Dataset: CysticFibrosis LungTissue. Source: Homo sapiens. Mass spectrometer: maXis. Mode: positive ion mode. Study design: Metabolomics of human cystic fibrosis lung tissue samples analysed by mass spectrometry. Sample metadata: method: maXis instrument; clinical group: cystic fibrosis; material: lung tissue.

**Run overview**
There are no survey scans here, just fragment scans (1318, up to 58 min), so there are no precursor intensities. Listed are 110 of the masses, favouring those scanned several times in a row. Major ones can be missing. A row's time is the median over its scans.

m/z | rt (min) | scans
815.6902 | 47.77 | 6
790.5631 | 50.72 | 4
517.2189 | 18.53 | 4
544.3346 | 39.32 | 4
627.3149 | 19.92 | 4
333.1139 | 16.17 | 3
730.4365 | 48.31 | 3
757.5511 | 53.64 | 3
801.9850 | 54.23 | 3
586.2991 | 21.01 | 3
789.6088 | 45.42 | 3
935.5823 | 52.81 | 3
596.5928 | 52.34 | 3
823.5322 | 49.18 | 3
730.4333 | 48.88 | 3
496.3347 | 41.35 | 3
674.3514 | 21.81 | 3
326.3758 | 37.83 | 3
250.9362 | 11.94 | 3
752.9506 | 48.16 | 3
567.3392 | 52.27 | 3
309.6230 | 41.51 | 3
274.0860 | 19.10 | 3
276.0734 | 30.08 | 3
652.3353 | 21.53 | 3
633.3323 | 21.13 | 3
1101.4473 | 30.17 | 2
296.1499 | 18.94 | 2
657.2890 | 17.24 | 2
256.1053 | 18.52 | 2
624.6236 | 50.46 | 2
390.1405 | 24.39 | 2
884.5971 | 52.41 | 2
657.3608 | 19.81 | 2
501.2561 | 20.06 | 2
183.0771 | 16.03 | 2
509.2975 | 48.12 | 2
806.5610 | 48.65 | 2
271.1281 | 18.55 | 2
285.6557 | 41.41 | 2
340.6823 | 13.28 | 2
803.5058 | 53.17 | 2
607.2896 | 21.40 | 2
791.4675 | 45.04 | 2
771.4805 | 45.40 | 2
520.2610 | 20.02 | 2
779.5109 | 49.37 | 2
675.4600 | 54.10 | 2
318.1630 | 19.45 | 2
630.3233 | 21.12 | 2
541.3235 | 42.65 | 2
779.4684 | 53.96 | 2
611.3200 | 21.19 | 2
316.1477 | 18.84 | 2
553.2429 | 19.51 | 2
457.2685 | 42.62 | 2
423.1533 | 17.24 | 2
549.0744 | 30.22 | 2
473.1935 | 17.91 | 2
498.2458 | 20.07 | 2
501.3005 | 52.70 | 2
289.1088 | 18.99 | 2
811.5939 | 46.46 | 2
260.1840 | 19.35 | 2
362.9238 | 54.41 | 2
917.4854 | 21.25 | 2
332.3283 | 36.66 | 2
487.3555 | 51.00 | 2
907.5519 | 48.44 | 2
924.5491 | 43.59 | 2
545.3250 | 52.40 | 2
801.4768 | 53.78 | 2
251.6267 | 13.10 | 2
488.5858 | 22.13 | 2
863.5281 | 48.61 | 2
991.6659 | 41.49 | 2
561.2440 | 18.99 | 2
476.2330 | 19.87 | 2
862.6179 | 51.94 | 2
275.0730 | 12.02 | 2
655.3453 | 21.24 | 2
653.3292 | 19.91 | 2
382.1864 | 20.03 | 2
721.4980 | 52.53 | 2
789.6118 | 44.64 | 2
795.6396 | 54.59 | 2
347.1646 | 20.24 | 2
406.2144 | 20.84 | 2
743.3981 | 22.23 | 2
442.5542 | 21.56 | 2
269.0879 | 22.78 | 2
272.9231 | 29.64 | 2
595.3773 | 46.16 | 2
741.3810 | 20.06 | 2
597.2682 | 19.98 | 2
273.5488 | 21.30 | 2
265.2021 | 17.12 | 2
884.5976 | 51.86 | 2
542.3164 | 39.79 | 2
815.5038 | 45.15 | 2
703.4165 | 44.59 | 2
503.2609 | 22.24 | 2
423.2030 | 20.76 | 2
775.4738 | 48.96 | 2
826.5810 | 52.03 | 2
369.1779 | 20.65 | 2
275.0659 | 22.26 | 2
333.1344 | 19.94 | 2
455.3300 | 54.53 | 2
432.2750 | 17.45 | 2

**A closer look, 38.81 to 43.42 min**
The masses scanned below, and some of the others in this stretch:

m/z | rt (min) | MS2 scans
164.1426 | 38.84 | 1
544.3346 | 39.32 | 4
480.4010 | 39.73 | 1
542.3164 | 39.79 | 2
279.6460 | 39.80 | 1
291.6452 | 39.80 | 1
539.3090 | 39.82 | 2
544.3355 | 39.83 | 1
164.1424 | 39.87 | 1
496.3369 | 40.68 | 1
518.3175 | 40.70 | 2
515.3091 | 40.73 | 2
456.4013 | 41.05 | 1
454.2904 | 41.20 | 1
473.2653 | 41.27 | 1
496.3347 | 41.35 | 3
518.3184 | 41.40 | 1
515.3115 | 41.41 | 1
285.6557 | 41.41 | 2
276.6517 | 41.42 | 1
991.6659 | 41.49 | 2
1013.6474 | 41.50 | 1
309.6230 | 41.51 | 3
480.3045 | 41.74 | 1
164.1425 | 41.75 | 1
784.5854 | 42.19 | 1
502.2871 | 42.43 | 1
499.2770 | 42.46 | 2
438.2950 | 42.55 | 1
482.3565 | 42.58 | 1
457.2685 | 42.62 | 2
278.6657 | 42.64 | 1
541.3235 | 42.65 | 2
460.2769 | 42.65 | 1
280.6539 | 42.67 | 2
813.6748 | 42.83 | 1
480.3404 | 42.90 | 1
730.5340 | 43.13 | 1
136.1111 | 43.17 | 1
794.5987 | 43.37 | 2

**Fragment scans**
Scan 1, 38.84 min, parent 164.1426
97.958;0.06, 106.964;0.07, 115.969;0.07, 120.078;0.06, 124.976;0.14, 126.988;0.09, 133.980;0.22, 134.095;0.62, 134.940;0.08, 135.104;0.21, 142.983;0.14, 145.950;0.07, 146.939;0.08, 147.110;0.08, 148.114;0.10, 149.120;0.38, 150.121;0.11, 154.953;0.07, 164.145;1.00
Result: Best ion formula, uncertain: C11H18N+.

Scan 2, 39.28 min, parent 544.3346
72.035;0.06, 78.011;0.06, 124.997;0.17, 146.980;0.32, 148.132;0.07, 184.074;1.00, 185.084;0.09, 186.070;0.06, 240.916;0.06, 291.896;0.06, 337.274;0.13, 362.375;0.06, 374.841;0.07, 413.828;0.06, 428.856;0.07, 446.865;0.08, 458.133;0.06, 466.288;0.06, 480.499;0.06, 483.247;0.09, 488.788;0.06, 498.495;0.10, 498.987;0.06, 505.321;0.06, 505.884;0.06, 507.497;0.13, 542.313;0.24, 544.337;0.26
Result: C28H51NO7P+; most likely C28H50NO7P as [M+H]+. No structure assigned. A better scan would help confirm this.
Fragment ions:
148.132: C7H18NO2+
184.074: C5H15NO4P+
337.274: C21H37O3+
362.375: C25H48N+
466.288: C22H45NO7P+ loss of C6H6
544.337: precursor

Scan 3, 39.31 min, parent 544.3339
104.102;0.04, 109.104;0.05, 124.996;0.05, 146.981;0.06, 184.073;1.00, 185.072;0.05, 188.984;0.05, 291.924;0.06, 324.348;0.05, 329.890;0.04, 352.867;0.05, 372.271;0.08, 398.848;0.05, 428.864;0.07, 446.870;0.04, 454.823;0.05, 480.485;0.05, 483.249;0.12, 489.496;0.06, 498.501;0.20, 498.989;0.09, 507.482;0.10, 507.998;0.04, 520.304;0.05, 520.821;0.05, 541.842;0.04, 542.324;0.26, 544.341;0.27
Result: Best ion formula, uncertain: C28H51NO7P+. A better scan would help confirm this.
Fragment ions:
184.073: C5H15NO4P+
544.341: precursor

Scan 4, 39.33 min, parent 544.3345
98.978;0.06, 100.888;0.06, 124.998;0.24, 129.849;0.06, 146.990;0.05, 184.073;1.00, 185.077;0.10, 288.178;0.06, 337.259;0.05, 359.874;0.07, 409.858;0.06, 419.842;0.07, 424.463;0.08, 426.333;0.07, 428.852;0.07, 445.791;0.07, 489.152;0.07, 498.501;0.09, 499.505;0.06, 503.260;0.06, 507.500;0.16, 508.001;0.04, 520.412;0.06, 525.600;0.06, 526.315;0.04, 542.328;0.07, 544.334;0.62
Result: Best ion formula, uncertain: C28H51NO7P+. Likely class: Glycerophospholipids.
Fragment ions:
124.998: C2H6O4P+
184.073: C5H15NO4P+

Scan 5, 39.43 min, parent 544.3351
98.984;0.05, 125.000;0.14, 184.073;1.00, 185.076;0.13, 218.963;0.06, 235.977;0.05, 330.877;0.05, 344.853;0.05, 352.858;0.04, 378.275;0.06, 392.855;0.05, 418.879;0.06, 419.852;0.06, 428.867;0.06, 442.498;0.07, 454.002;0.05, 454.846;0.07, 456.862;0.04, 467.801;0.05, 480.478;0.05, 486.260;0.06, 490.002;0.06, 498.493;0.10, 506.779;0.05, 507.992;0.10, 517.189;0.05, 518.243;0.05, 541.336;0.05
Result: Tentatively the lipid LPC 20:4 (C28H50NO7P, [M+H]+).
Fragment ions:
98.984: H4O4P+
125.000: C2H6O4P+
184.073: C5H15NO4P+
378.275: C19H41NO4P+
486.260: C24H41NO7P+ loss of C4H10

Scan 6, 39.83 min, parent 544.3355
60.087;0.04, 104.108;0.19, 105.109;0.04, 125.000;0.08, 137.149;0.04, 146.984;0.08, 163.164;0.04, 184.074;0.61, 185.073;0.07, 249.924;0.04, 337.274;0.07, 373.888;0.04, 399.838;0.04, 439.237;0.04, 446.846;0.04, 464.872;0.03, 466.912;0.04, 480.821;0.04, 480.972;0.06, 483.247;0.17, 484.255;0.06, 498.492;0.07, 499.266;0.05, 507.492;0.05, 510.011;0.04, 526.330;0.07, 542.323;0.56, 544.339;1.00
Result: Tentatively the lipid LPC 20:4 (C28H50NO7P, [M+H]+).
Fragment ions:
104.108: C5H14NO+
125.000: C2H6O4P+
146.984: C4H4O4P+
184.074: C5H15NO4P+
337.274: C21H37O3+
526.330: C28H49NO6P+ loss of H2O
544.339: precursor

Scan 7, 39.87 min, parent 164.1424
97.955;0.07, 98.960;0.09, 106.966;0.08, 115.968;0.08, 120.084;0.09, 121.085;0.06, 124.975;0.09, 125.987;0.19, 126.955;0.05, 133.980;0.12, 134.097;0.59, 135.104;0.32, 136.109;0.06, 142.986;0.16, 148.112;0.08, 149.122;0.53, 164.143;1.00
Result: Best ion formula, uncertain: C11H18N+.
Fragment ions:
134.097: C9H12N+ loss of C2H6
148.112: C10H14N+ loss of CH4
164.143: precursor

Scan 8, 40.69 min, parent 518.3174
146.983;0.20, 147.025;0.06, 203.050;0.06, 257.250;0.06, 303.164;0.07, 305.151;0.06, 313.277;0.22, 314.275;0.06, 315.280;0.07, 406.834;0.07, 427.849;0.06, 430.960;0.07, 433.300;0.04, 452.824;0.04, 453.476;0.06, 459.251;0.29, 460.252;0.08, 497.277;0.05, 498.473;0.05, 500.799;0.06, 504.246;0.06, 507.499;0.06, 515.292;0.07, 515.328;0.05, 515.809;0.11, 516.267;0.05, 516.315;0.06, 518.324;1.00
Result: Best ion formula, uncertain: C24H50NNaO7P+. A better scan would help confirm this.

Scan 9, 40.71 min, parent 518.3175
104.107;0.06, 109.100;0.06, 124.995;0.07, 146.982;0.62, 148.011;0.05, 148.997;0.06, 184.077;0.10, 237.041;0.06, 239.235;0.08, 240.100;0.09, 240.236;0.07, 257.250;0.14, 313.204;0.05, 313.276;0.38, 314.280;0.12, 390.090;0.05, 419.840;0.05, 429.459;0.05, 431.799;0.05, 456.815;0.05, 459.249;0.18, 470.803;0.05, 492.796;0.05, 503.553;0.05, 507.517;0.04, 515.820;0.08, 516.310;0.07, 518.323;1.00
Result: Tentatively the lipid LPC 16:0 (C24H50NO7P, [M+Na]+).
Fragment ions:
104.107: C5H14NO+
146.982: C2H5NaO4P+
148.997: C2H7NaO4P+
184.077: C12H10NO+
239.235: C16H31O+
257.250: C16H33O2+
313.276: C19H37O3+
459.249: C21H41NaO7P+ loss of C3H9N
518.323: precursor

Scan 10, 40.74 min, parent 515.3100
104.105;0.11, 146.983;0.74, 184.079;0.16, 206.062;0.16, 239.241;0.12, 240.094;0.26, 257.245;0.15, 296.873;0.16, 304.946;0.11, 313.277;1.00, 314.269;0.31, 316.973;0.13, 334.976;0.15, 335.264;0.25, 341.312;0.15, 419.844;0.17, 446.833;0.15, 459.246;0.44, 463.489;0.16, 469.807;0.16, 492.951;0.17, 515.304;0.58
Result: Likely the lipid LPS 16:0 (C22H44NO9P, [M+NH4]+).
Fragment ions:
146.983: C4H4O4P+
206.062: C14H8NO+
257.245: C16H33O2+
314.269: C18H36NO3+
459.246: C18H40N2O9P+ loss of C4H8
515.304: precursor

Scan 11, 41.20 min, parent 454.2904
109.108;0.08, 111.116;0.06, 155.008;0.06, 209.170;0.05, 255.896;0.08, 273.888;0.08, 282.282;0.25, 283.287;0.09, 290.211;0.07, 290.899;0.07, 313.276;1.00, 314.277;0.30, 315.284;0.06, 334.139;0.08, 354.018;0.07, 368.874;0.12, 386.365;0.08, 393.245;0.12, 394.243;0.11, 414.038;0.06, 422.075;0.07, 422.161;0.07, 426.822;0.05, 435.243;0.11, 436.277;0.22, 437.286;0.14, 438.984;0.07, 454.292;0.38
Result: Tentatively the lipid LPE 16:0 (C21H44NO7P, [M+H]+).
Fragment ions:
111.116: C8H15+
282.282: C18H36NO+
290.211: C18H28NO2+
313.276: C19H37O3+
393.245: C19H38O6P+ loss of C2H7NO
454.292: precursor

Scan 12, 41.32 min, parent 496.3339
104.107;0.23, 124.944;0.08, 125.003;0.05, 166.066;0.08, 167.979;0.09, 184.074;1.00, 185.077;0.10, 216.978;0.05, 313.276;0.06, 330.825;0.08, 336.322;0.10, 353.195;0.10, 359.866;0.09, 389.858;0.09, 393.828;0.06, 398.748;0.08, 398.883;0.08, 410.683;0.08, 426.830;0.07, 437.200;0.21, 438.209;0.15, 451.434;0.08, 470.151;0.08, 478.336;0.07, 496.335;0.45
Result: Composition C24H51NO7P+; not identified further. A better scan would help confirm this.
Fragment ions:
104.107: C5H14NO+
166.066: C12H8N+
313.276: C19H37O3+
496.335: precursor

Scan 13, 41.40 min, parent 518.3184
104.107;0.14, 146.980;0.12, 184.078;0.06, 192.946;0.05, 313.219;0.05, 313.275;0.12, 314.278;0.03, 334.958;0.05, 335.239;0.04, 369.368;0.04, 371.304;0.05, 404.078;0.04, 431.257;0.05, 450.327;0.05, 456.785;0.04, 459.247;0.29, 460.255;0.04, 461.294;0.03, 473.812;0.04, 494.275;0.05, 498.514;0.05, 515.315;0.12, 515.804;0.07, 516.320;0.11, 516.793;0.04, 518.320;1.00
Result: Tentatively the lipid LPC 16:0 (C24H50NO7P, [M+Na]+).

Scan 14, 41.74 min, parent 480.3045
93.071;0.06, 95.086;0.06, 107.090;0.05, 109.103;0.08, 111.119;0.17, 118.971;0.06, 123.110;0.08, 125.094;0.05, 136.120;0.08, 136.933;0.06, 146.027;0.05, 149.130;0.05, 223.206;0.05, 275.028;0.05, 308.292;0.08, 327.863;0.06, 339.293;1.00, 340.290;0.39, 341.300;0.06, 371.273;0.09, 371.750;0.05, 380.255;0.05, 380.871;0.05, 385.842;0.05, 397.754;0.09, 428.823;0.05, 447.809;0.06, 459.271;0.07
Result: Best ion formula, uncertain: C23H47NO7P+. Likely class: Glycerophospholipids.
Fragment ions:
93.071: C7H9+
95.086: C7H11+
109.103: C8H13+
111.119: C8H15+
223.206: C15H27O+
308.292: C20H38NO+
339.293: C21H39O3+
371.273: C21H40O3P+
380.255: C18H39NO5P+

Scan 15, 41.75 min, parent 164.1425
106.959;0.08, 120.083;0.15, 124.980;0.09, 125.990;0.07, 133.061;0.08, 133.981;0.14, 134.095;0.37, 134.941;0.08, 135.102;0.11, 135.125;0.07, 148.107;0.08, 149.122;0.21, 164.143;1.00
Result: Best ion formula, uncertain: C11H18N+.

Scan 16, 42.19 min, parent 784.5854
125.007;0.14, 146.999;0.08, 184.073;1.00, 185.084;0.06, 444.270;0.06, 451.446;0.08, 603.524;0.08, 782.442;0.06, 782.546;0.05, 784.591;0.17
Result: C44H83NO8P+; most likely C44H82NO8P as [M+H]+. No structure assigned.
Fragment ions:
184.073: C5H15NO4P+
444.270: C19H43NO8P+
784.591: precursor

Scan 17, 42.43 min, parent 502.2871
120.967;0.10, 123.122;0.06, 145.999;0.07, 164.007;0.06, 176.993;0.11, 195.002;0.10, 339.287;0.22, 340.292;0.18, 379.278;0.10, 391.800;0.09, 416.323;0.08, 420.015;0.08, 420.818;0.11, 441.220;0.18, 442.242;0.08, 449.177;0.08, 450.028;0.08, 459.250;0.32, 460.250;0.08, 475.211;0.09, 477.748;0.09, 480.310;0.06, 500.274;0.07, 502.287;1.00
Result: Tentatively the lipid LPE 18:1 (C23H46NO7P, [M+Na]+).
Fragment ions:
120.967: C2H2O4P+
164.007: C2H8NNaO4P+
195.002: C3H9NaO6P+
459.250: C21H41NaO7P+ loss of C2H5N
502.287: precursor

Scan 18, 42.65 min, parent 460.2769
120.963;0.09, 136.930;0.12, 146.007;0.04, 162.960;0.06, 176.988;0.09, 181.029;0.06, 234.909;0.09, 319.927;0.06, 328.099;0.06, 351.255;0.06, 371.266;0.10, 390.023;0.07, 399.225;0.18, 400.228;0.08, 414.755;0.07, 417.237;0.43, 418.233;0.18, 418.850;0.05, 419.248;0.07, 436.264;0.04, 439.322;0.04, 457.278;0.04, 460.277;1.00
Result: Tentatively the lipid LPE O-16:1 (C21H44NO6P, [M+Na]+).

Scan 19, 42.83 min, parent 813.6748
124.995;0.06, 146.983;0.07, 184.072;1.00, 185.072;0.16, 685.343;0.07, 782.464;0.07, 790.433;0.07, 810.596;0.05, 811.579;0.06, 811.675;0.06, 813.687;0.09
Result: Best ion formula, uncertain: C47H94N2O6P+. A better scan would help confirm this.
Fragment ions:
146.983: C4H4O4P+
184.072: C5H15NO4P+
813.687: precursor

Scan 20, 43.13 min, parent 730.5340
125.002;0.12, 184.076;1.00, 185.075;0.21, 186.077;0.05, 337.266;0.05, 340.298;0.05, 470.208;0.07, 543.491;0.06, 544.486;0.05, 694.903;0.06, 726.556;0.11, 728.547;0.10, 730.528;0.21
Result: C40H77NO8P+; most likely C40H76NO8P as [M+H]+. No structure assigned. Likely class: Glycerophospholipids.
Fragment ions:
340.298: C24H38N+
543.491: C33H68O3P+

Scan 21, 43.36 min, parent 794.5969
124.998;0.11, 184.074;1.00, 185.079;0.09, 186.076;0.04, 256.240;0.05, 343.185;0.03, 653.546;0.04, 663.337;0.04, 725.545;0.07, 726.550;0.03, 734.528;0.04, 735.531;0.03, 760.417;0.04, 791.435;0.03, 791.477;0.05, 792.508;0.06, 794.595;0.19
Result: C46H85NO7P+; most likely C46H84NO7P as [M+H]+. No structure assigned. Likely class: Glycerophospholipids.
Fragment ions:
124.998: C2H6O4P+
184.074: C5H15NO4P+
725.545: C42H78O7P+ loss of C4H7N

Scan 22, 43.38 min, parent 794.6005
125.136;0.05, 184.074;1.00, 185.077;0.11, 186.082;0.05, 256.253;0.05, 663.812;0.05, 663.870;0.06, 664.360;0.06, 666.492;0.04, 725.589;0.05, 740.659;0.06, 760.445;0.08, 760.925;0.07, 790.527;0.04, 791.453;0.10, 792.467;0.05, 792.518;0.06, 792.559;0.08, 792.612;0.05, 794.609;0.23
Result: C46H85NO7P+; most likely C46H84NO7P as [M+H]+. No structure assigned.
Fragment ions:
725.589: C43H82O6P+ loss of C3H3NO
794.609: precursor

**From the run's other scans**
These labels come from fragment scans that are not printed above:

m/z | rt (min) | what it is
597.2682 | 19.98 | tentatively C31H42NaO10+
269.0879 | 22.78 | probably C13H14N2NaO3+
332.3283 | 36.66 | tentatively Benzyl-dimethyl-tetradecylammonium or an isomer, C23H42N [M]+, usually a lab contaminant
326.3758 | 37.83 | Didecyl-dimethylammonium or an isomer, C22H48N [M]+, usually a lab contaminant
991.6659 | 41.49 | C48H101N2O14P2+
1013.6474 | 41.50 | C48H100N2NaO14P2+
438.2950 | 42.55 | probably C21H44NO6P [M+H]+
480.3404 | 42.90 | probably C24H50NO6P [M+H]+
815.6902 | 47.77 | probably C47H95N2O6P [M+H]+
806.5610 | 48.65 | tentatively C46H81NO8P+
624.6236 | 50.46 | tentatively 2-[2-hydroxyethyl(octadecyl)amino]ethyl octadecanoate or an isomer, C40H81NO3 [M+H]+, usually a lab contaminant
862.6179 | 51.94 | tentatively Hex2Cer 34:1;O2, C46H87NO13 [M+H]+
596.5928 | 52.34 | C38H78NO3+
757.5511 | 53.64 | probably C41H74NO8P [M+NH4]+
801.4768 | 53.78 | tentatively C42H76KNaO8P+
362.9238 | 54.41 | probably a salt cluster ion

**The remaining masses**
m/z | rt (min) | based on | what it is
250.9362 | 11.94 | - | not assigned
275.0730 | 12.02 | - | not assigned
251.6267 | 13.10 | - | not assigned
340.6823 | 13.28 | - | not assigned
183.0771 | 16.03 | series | likely an ethoxylated polymer, in a series with steps of C2H4O
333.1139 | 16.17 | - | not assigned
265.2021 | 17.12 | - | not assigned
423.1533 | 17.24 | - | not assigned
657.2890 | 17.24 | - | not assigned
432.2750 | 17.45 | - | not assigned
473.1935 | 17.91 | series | likely an ethoxylated polymer, in a series with steps of C2H4O
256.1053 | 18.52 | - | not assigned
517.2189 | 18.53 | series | likely an ethoxylated polymer, in a series with steps of C2H4O
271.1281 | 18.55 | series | likely an ethoxylated polymer, in a series with steps of C2H4O
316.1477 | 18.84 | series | likely an ethoxylated polymer, in a series with steps of C2H4O
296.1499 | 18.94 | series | likely an ethoxylated polymer, in a series with steps of C2H4O
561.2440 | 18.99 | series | likely an ethoxylated polymer, in a series with steps of C2H4O
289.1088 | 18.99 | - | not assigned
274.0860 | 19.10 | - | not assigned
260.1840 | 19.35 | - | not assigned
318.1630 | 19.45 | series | likely an ethoxylated polymer, in a series with steps of C2H4O
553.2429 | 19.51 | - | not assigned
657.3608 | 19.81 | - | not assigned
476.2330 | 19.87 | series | likely an ethoxylated polymer, in a series with steps of C2H4O
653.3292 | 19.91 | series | likely an ethoxylated polymer, in a series with steps of C2H4O
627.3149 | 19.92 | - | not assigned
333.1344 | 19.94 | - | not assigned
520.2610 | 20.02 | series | likely an ethoxylated polymer, in a series with steps of C2H4O
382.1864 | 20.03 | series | likely an ethoxylated polymer, in a series with steps of C2H4O
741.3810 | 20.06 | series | likely an ethoxylated polymer, in a series with steps of C2H4O
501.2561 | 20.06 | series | likely an ethoxylated polymer, in a series with steps of C2H4O
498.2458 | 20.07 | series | likely an ethoxylated polymer, in a series with steps of C2H4O
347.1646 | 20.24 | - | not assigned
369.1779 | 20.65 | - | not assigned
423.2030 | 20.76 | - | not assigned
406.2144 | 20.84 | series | likely an ethoxylated polymer, in a series with steps of C2H4O
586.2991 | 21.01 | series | likely an ethoxylated polymer, in a series with steps of C2H4O
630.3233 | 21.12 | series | likely an ethoxylated polymer, in a series with steps of C2H4O
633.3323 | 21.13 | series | likely an ethoxylated polymer, in a series with steps of C2H4O
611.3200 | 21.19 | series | likely an ethoxylated polymer, in a series with steps of C2H4O
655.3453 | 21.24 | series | likely an ethoxylated polymer, in a series with steps of C2H4O
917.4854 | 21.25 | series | likely an ethoxylated polymer, in a series with steps of C2H4O
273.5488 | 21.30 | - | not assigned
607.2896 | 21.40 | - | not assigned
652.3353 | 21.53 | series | likely an ethoxylated polymer, in a series with steps of C2H4O
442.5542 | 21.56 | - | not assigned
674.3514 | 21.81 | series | likely an ethoxylated polymer, in a series with steps of C2H4O
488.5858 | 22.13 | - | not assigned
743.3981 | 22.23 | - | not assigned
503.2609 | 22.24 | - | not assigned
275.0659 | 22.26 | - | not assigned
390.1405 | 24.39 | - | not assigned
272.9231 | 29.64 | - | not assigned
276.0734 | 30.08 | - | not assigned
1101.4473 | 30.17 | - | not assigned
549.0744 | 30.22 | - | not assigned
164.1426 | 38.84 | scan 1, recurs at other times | tentatively C11H18N+ (perhaps background, or a peak's tail)
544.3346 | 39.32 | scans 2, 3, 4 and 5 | tentatively LPC 20:4, C28H50NO7P [M+H]+
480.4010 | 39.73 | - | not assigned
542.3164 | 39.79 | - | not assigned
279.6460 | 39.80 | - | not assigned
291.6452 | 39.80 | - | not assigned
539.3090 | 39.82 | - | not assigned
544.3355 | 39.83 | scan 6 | tentatively LPC 20:4, C28H50NO7P [M+H]+
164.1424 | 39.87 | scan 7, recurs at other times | tentatively C11H18N+ (perhaps background, or a peak's tail)
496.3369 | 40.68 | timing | probably [M+H]+ of the molecule that gives 518.3175 (tentatively LPC 16:0)
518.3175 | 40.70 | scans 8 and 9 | tentatively LPC 16:0, C24H50NO7P [M+Na]+
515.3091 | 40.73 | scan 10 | likely LPS 16:0, C22H44NO9P [M+NH4]+
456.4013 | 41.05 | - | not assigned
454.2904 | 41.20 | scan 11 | tentatively LPE 16:0, C21H44NO7P [M+H]+
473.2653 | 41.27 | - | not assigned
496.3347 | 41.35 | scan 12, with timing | probably [M+H]+ of the molecule that gives 518.3184 (tentatively LPC 16:0)
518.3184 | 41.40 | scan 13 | tentatively LPC 16:0, C24H50NO7P [M+Na]+
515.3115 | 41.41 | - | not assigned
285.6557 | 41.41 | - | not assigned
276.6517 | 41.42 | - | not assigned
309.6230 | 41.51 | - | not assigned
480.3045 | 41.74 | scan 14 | tentatively C23H47NO7P+
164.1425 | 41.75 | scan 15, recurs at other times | tentatively C11H18N+ (perhaps background, or a peak's tail)
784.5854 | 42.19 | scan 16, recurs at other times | probably C44H82NO8P [M+H]+ (perhaps background, or a peak's tail)
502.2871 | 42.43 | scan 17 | tentatively LPE 18:1, C23H46NO7P [M+Na]+
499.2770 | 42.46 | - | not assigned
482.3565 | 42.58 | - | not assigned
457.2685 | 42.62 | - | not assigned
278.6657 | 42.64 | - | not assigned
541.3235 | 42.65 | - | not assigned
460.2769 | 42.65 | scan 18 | tentatively LPE O-16:1, C21H44NO6P [M+Na]+
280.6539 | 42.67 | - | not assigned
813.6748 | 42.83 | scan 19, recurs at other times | tentatively C47H94N2O6P+ (perhaps background, or a peak's tail)
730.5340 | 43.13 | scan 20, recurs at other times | probably C40H76NO8P [M+H]+ (perhaps background, or a peak's tail)
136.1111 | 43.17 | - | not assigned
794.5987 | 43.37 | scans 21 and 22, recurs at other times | probably C46H84NO7P [M+H]+ (perhaps background, or a peak's tail)
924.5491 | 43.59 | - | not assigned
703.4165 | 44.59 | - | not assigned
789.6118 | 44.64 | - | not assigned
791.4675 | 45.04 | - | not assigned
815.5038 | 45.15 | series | likely an ethoxylated polymer, in a series with steps of C2H4O
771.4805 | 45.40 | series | likely an ethoxylated polymer, in a series with steps of C2H4O
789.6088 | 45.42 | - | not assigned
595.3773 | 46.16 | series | likely an ethoxylated polymer, in a series with steps of C2H4O
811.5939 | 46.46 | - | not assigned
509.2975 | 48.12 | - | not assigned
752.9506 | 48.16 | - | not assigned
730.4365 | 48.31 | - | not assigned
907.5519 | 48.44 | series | likely an ethoxylated polymer, in a series with steps of C2H4O
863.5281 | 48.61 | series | likely an ethoxylated polymer, in a series with steps of C2H4O
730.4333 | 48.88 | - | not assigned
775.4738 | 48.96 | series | likely an ethoxylated polymer, in a series with steps of C2H4O
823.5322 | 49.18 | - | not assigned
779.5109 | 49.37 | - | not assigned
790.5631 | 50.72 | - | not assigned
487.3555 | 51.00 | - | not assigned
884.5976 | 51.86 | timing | probably [M+Na]+ of the molecule that gives 862.6179 (tentatively Hex2Cer 34:1;O2)
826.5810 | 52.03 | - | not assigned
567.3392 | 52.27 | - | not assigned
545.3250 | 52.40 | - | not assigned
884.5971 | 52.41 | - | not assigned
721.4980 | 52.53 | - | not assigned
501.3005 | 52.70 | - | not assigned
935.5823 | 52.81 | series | likely an ethoxylated polymer, in a series with steps of C2H4O
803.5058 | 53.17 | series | likely an ethoxylated polymer, in a series with steps of C2H4O
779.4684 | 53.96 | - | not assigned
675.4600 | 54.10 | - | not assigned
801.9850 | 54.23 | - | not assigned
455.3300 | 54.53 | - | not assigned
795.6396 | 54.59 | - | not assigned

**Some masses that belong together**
- At 40.70 min, 2 masses probably come from one molecule, tentatively LPC 16:0 (C24H50NO7P): 518.3175 [M+Na]+ and 496.3369 [M+H]+.
- At 41.40 min, 2 masses probably come from one molecule, tentatively LPC 16:0 (C24H50NO7P): 518.3184 [M+Na]+ and 496.3347 [M+H]+.
- At 51.94 min, 2 masses probably come from one molecule, tentatively Hex2Cer 34:1;O2 (C46H87NO13): 862.6179 [M+H]+ and 884.5976 [M+Na]+.